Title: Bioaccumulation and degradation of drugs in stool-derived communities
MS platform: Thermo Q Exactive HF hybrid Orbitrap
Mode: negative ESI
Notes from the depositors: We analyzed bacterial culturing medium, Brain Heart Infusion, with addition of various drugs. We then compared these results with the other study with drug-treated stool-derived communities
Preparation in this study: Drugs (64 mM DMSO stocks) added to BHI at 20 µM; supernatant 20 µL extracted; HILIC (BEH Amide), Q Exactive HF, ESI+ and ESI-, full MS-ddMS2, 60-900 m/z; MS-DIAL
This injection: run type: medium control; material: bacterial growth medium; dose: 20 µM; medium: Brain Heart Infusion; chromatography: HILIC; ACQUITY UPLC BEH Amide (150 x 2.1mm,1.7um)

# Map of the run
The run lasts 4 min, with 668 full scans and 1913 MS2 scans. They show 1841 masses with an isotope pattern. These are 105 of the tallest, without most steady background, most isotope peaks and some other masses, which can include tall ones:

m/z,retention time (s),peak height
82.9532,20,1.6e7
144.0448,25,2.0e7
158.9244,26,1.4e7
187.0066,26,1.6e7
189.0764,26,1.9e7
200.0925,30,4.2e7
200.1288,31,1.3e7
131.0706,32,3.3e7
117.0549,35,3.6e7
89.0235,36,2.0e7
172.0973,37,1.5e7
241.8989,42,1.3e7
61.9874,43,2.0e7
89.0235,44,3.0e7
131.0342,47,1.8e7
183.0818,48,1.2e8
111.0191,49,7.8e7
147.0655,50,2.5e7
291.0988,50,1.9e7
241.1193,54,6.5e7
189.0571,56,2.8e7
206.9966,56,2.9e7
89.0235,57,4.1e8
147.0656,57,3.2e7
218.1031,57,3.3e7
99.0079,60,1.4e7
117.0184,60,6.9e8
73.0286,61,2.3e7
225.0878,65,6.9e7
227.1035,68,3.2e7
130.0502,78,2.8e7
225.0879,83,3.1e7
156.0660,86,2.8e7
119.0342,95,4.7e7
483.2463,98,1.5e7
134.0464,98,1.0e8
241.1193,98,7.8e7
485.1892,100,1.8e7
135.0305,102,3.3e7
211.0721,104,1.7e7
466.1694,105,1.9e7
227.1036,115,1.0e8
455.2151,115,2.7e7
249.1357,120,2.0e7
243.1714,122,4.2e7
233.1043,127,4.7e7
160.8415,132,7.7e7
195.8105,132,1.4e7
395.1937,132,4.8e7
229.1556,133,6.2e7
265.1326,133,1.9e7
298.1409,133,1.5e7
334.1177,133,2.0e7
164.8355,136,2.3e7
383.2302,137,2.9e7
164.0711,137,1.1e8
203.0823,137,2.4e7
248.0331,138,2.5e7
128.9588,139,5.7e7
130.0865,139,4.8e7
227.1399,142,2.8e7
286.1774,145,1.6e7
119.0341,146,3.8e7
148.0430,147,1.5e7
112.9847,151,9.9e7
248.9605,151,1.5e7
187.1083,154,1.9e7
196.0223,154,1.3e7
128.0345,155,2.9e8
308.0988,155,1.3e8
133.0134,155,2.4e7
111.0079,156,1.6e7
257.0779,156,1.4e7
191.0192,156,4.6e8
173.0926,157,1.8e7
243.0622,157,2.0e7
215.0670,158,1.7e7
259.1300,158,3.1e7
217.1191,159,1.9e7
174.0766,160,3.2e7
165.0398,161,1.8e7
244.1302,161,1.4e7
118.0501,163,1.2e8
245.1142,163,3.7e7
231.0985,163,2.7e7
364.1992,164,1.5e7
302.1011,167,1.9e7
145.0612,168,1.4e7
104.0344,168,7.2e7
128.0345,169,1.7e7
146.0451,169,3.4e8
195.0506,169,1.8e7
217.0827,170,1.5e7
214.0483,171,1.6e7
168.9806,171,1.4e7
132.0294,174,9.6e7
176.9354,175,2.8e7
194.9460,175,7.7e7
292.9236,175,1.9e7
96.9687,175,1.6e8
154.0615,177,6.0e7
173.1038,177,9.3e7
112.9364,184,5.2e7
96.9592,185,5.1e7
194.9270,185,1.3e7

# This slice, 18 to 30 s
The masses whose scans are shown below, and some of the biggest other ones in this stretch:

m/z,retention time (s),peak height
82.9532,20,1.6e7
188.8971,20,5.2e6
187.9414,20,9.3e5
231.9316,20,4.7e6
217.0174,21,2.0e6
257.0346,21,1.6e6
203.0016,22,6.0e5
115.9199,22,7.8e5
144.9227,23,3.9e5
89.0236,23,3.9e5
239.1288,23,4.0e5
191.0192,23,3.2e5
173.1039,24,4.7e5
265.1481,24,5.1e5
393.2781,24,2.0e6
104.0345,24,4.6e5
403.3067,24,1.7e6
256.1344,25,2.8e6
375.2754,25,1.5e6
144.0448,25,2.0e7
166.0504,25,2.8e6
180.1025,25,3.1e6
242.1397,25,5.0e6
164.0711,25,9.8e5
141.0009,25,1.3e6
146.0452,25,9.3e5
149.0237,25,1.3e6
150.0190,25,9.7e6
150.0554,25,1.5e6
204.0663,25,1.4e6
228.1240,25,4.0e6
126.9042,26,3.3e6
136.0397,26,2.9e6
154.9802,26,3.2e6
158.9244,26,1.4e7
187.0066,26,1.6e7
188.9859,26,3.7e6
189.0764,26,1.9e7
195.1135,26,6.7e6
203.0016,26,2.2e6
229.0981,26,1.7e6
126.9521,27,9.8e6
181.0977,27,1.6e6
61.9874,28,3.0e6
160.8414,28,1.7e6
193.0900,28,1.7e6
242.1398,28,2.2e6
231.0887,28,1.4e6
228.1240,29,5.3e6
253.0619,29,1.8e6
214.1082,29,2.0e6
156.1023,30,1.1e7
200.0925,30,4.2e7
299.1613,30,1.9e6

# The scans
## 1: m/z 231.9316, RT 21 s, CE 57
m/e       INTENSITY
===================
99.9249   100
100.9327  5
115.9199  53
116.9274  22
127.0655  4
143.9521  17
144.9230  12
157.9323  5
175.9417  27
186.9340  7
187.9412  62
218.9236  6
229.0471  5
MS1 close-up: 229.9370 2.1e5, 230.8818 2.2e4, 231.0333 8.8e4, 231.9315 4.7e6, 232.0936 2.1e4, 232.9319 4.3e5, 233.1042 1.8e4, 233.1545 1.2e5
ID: Likely inorganic or metal-containing ion. Confidence 0.80.

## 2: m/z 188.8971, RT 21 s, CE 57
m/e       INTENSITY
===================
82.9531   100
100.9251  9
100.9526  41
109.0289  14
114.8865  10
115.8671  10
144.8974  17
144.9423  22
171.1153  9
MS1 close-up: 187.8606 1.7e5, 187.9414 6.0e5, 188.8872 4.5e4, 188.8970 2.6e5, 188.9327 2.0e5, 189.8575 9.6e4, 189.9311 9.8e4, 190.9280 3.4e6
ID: Likely inorganic or metal-containing ion. Confidence 0.80. The spectrum may be mixed.

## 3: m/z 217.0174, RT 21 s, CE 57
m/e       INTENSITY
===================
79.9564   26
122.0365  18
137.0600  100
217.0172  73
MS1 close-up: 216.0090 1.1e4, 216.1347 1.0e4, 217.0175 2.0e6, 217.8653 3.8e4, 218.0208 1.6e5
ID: C8H9O5S-; most likely C8H10O5S as [M-H]-. No structure assigned. Confidence 0.87. Likely class: Organic sulfuric acids and derivatives.
Possible structures for C8H10O5S [M-H]- (probability): 2-methoxy-4-methylphenol sulfate, COc1cc(C)ccc1OS(=O)(=O)O (39%) | none of these (61%)

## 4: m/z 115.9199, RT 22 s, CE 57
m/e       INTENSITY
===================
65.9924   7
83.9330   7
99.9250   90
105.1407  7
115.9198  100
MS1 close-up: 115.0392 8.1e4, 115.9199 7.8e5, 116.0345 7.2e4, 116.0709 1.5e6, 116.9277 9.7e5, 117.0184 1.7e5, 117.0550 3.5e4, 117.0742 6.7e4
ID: Likely inorganic or metal-containing ion. Confidence 0.65. The spectrum may be mixed.

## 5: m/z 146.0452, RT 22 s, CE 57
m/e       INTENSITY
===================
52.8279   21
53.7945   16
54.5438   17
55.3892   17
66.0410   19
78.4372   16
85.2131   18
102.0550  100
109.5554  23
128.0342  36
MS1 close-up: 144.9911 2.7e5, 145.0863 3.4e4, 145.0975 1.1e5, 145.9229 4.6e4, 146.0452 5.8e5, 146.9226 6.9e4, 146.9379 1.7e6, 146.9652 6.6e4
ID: Precursor loses H2O to 128.0342, CO2 to 102.0550. Fragment formulas: 128.0342 C5H6NO3-, 102.0550 C4H8NO2-. C5H8NO4-; most likely C5H9NO4 as [M-H]-. No structure assigned. Much of the strong signal is not assigned to this ion.

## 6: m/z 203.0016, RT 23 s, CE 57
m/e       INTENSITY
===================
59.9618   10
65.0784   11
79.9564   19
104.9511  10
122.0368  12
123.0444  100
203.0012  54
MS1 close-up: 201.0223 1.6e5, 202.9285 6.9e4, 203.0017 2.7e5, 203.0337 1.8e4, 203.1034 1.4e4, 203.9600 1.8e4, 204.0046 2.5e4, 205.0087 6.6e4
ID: C7H7O5S-; most likely C7H8O5S as [M-H]-. No structure assigned. Confidence 0.97. Likely class: Organic sulfuric acids and derivatives.

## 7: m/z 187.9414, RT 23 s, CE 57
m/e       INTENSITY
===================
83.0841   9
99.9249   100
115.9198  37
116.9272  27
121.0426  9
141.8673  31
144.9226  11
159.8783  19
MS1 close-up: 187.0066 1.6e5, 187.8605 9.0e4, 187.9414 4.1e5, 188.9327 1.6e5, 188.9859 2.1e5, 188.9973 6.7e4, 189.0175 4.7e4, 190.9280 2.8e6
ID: Likely inorganic or metal-containing ion. Confidence 0.80.

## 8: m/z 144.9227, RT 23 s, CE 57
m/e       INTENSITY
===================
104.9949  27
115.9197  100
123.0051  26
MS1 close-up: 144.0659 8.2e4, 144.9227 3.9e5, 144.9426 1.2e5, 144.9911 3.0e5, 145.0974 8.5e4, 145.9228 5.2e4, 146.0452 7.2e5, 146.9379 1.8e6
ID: Likely inorganic or metal-containing ion. A better scan would help confirm this. Confidence 0.78. The spectrum may be mixed.

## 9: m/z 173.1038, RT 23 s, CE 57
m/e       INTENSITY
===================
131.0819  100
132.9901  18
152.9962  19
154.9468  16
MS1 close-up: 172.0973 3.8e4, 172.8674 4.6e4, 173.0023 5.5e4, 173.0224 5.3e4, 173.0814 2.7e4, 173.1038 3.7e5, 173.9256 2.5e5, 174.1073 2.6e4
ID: [M-H]- of C6H14N4O2; best candidate, uncertain: Arginine, NC(N)=NCCCC(N)C(=O)O. Confidence 0.65. Likely class: Carboxylic acids and derivatives.
Possible structures for C6H14N4O2 [M-H]- (probability): Arginine, NC(N)=NCCCC(N)C(=O)O (65%) | none of these (35%)

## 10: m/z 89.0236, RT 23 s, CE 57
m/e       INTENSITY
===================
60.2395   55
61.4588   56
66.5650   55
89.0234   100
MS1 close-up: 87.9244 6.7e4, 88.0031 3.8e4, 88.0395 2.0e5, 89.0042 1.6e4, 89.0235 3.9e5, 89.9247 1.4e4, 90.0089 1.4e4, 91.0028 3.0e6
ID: Composition C3H5O3-; not identified further. A better scan would help confirm this. Much of the strong signal is not assigned to this ion.

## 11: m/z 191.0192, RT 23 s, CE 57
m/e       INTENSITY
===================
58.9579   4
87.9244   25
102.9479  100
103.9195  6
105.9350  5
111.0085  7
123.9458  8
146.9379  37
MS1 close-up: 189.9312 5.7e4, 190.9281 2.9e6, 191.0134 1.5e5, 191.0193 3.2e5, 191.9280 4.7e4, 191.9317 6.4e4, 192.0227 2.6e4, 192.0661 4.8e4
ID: Composition C6H7O7-; not identified further. Much of the strong signal is not assigned to this ion. The spectrum may be mixed.

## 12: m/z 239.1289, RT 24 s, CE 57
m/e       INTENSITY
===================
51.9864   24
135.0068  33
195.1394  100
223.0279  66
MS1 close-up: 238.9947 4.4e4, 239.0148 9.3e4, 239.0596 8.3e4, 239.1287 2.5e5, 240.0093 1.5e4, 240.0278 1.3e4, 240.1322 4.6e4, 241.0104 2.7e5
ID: Precursor loses CO2 to 195.1394. Ion formula probably C13H19O4-. A better scan would help confirm this. Much of the strong signal is not assigned to this ion.

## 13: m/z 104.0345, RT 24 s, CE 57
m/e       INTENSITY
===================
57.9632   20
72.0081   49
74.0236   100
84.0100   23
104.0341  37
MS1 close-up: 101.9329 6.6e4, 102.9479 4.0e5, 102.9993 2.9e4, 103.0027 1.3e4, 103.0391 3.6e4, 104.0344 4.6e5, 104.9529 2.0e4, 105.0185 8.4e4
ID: Precursor loses CH2O to 74.0236, CH4O to 72.0081. Assigned product ions: 74.0236 C2H4NO2-, 72.0081 C2H2NO2-. C3H6NO3-; most likely C3H7NO3 as [M-H]-. No structure assigned. Confidence 0.77.
Possible structures for C3H7NO3 [M-H]- (probability): SERINE, NC(CO)C(=O)O (16%) | none of these (84%)

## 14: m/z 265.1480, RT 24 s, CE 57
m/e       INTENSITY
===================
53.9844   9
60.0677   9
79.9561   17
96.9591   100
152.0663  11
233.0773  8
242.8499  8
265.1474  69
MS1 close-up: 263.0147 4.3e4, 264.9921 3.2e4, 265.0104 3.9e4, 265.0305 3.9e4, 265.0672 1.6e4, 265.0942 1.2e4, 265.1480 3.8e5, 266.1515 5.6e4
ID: C12H25O4S-; most likely C12H26O4S as [M-H]-. No structure assigned. Confidence 0.85. Likely class: Organic sulfuric acids and derivatives.

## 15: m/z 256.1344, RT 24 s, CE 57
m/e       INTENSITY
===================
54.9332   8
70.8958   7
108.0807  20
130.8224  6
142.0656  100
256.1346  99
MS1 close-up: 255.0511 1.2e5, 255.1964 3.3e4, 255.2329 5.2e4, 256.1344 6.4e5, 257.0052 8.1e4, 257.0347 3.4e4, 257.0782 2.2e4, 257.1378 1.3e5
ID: C16H18NO2-; most likely C16H19NO2 as [M-H]-. No structure assigned. Confidence 0.70.

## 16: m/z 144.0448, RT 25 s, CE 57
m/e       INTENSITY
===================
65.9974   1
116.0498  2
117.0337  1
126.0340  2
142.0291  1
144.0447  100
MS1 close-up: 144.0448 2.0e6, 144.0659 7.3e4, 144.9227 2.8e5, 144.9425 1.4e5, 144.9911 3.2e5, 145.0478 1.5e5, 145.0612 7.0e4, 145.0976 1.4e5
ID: Fragments: 117.0337 C8H5O-, 116.0498 C8H6N-, 65.9974 C3NO-. C9H6NO-; most likely C9H7NO as [M-H]-. No structure assigned. Confidence 1.00.

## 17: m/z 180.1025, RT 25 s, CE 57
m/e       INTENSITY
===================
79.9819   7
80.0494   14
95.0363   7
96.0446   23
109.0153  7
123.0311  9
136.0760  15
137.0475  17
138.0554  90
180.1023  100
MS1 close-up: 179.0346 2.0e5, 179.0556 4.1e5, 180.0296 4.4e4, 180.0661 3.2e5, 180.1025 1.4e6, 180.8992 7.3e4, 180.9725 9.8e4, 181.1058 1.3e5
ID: Fragment formulas: 138.0554 C7H8NO2-, 136.0760 C8H10NO-, 96.0446 C5H6NO-. C10H14NO2-; most likely C10H15NO2 as [M-H]-. No structure assigned. Confidence 0.91.

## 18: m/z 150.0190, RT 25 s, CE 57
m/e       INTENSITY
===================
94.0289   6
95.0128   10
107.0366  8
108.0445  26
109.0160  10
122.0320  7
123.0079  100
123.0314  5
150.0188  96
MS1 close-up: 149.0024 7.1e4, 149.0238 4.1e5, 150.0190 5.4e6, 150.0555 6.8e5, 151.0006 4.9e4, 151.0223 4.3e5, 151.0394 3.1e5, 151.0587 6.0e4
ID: Precursor loses HCN to 123.0079. Peaks explained: 95.0128 C5H3O2-, 94.0289 C5H4NO-. Ion formula probably C7H4NO3-. Confidence 0.52.
Possible structures for C7H5NO3 [M-H]- (probability): N-(3,6-dioxocyclohexa-1,4-dien-1-yl)formamide, O=CNC1=CC(=O)C=CC1=O (7%) | 1,3-benzoxazole-4,7-diol, Oc1ccc(O)c2ocnc12 (6%) | O=CNC1=CC(=O)C(=O)C=C1 (in silico) (5%) | 1,3-benzoxazole-6,7-diol, Oc1ccc2ncoc2c1O (3%) | none of these (79%)

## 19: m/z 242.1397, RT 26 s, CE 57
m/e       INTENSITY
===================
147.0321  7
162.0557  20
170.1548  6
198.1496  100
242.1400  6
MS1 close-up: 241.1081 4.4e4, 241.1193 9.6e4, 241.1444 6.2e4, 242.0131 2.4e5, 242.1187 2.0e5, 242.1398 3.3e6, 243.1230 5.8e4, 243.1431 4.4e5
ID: Assigned product ions: 198.1496 C11H20NO2-, 170.1548 C10H20NO-, 162.0557 C9H8NO2-. Ion formula probably C12H20NO4-. Confidence 0.56.

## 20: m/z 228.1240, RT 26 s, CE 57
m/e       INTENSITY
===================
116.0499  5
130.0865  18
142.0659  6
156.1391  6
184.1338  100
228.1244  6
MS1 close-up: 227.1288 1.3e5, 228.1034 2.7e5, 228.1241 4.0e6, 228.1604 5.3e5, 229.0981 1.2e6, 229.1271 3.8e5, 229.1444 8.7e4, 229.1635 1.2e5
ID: Assigned ions: 184.1338 C10H18NO2-, 130.0865 C6H12NO2-. C11H18NO4-; most likely C11H19NO4 as [M-H]-. No structure assigned. Confidence 0.98. Likely class: Carboxylic acids and derivatives.

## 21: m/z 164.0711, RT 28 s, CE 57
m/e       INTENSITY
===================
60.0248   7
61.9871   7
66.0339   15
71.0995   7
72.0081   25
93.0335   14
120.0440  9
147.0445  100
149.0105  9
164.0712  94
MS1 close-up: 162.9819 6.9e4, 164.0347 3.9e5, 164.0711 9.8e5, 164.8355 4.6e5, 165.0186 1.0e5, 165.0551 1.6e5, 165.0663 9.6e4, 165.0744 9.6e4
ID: Peaks explained: 147.0445 C9H7O2-, 93.0335 C6H5O-, 72.0081 C2H2NO2-, 66.0339 C4H4N-. Composition C9H10NO2-; not identified further. Confidence 0.98. Likely class: Carboxylic acids and derivatives.

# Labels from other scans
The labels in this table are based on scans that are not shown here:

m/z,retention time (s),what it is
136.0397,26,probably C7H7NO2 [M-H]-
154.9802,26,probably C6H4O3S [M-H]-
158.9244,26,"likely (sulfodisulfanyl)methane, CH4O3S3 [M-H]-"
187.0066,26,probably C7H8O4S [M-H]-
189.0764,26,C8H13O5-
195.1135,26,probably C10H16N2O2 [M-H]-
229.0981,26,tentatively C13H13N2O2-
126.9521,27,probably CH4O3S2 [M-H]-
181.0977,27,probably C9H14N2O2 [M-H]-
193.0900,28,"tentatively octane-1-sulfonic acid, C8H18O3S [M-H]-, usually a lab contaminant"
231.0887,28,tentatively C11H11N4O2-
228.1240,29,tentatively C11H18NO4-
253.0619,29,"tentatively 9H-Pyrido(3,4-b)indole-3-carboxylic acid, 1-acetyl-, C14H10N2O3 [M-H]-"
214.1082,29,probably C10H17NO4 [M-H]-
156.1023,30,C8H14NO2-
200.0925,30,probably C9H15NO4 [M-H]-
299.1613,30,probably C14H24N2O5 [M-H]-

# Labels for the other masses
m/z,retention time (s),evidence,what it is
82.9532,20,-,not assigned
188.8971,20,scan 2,probably an inorganic or metal-containing ion
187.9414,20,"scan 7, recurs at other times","probably an inorganic or metal-containing ion (perhaps background, or a peak's tail)"
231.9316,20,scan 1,probably an inorganic or metal-containing ion
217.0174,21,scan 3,probably C8H10O5S [M-H]-
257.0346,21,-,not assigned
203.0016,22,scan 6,probably C7H8O5S [M-H]-
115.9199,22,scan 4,probably an inorganic or metal-containing ion
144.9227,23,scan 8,probably an inorganic or metal-containing ion
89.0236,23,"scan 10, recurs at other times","probably C3H5O3- (the spectrum may be mixed) (perhaps background, or a peak's tail)"
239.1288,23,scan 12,tentatively C13H19O4- (the spectrum may be mixed)
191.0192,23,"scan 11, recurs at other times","probably C6H7O7- (the spectrum may be mixed) (perhaps background, or a peak's tail)"
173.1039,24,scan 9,"tentatively Arginine, C6H14N4O2 [M-H]-"
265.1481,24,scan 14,probably C12H26O4S [M-H]-
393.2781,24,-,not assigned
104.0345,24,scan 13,probably C3H7NO3 [M-H]-
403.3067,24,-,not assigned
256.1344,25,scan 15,probably C16H19NO2 [M-H]-
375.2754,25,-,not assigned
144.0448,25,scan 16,probably C9H7NO [M-H]-
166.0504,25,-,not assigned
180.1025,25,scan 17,probably C10H15NO2 [M-H]-
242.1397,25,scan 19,tentatively C12H20NO4-
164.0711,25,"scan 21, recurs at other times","C9H10NO2- (perhaps background, or a peak's tail)"
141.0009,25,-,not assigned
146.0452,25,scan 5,probably C5H9NO4 [M-H]- (the spectrum may be mixed)
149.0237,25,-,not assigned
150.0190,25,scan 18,tentatively C7H4NO3-
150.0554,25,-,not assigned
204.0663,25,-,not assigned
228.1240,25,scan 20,probably C11H19NO4 [M-H]-
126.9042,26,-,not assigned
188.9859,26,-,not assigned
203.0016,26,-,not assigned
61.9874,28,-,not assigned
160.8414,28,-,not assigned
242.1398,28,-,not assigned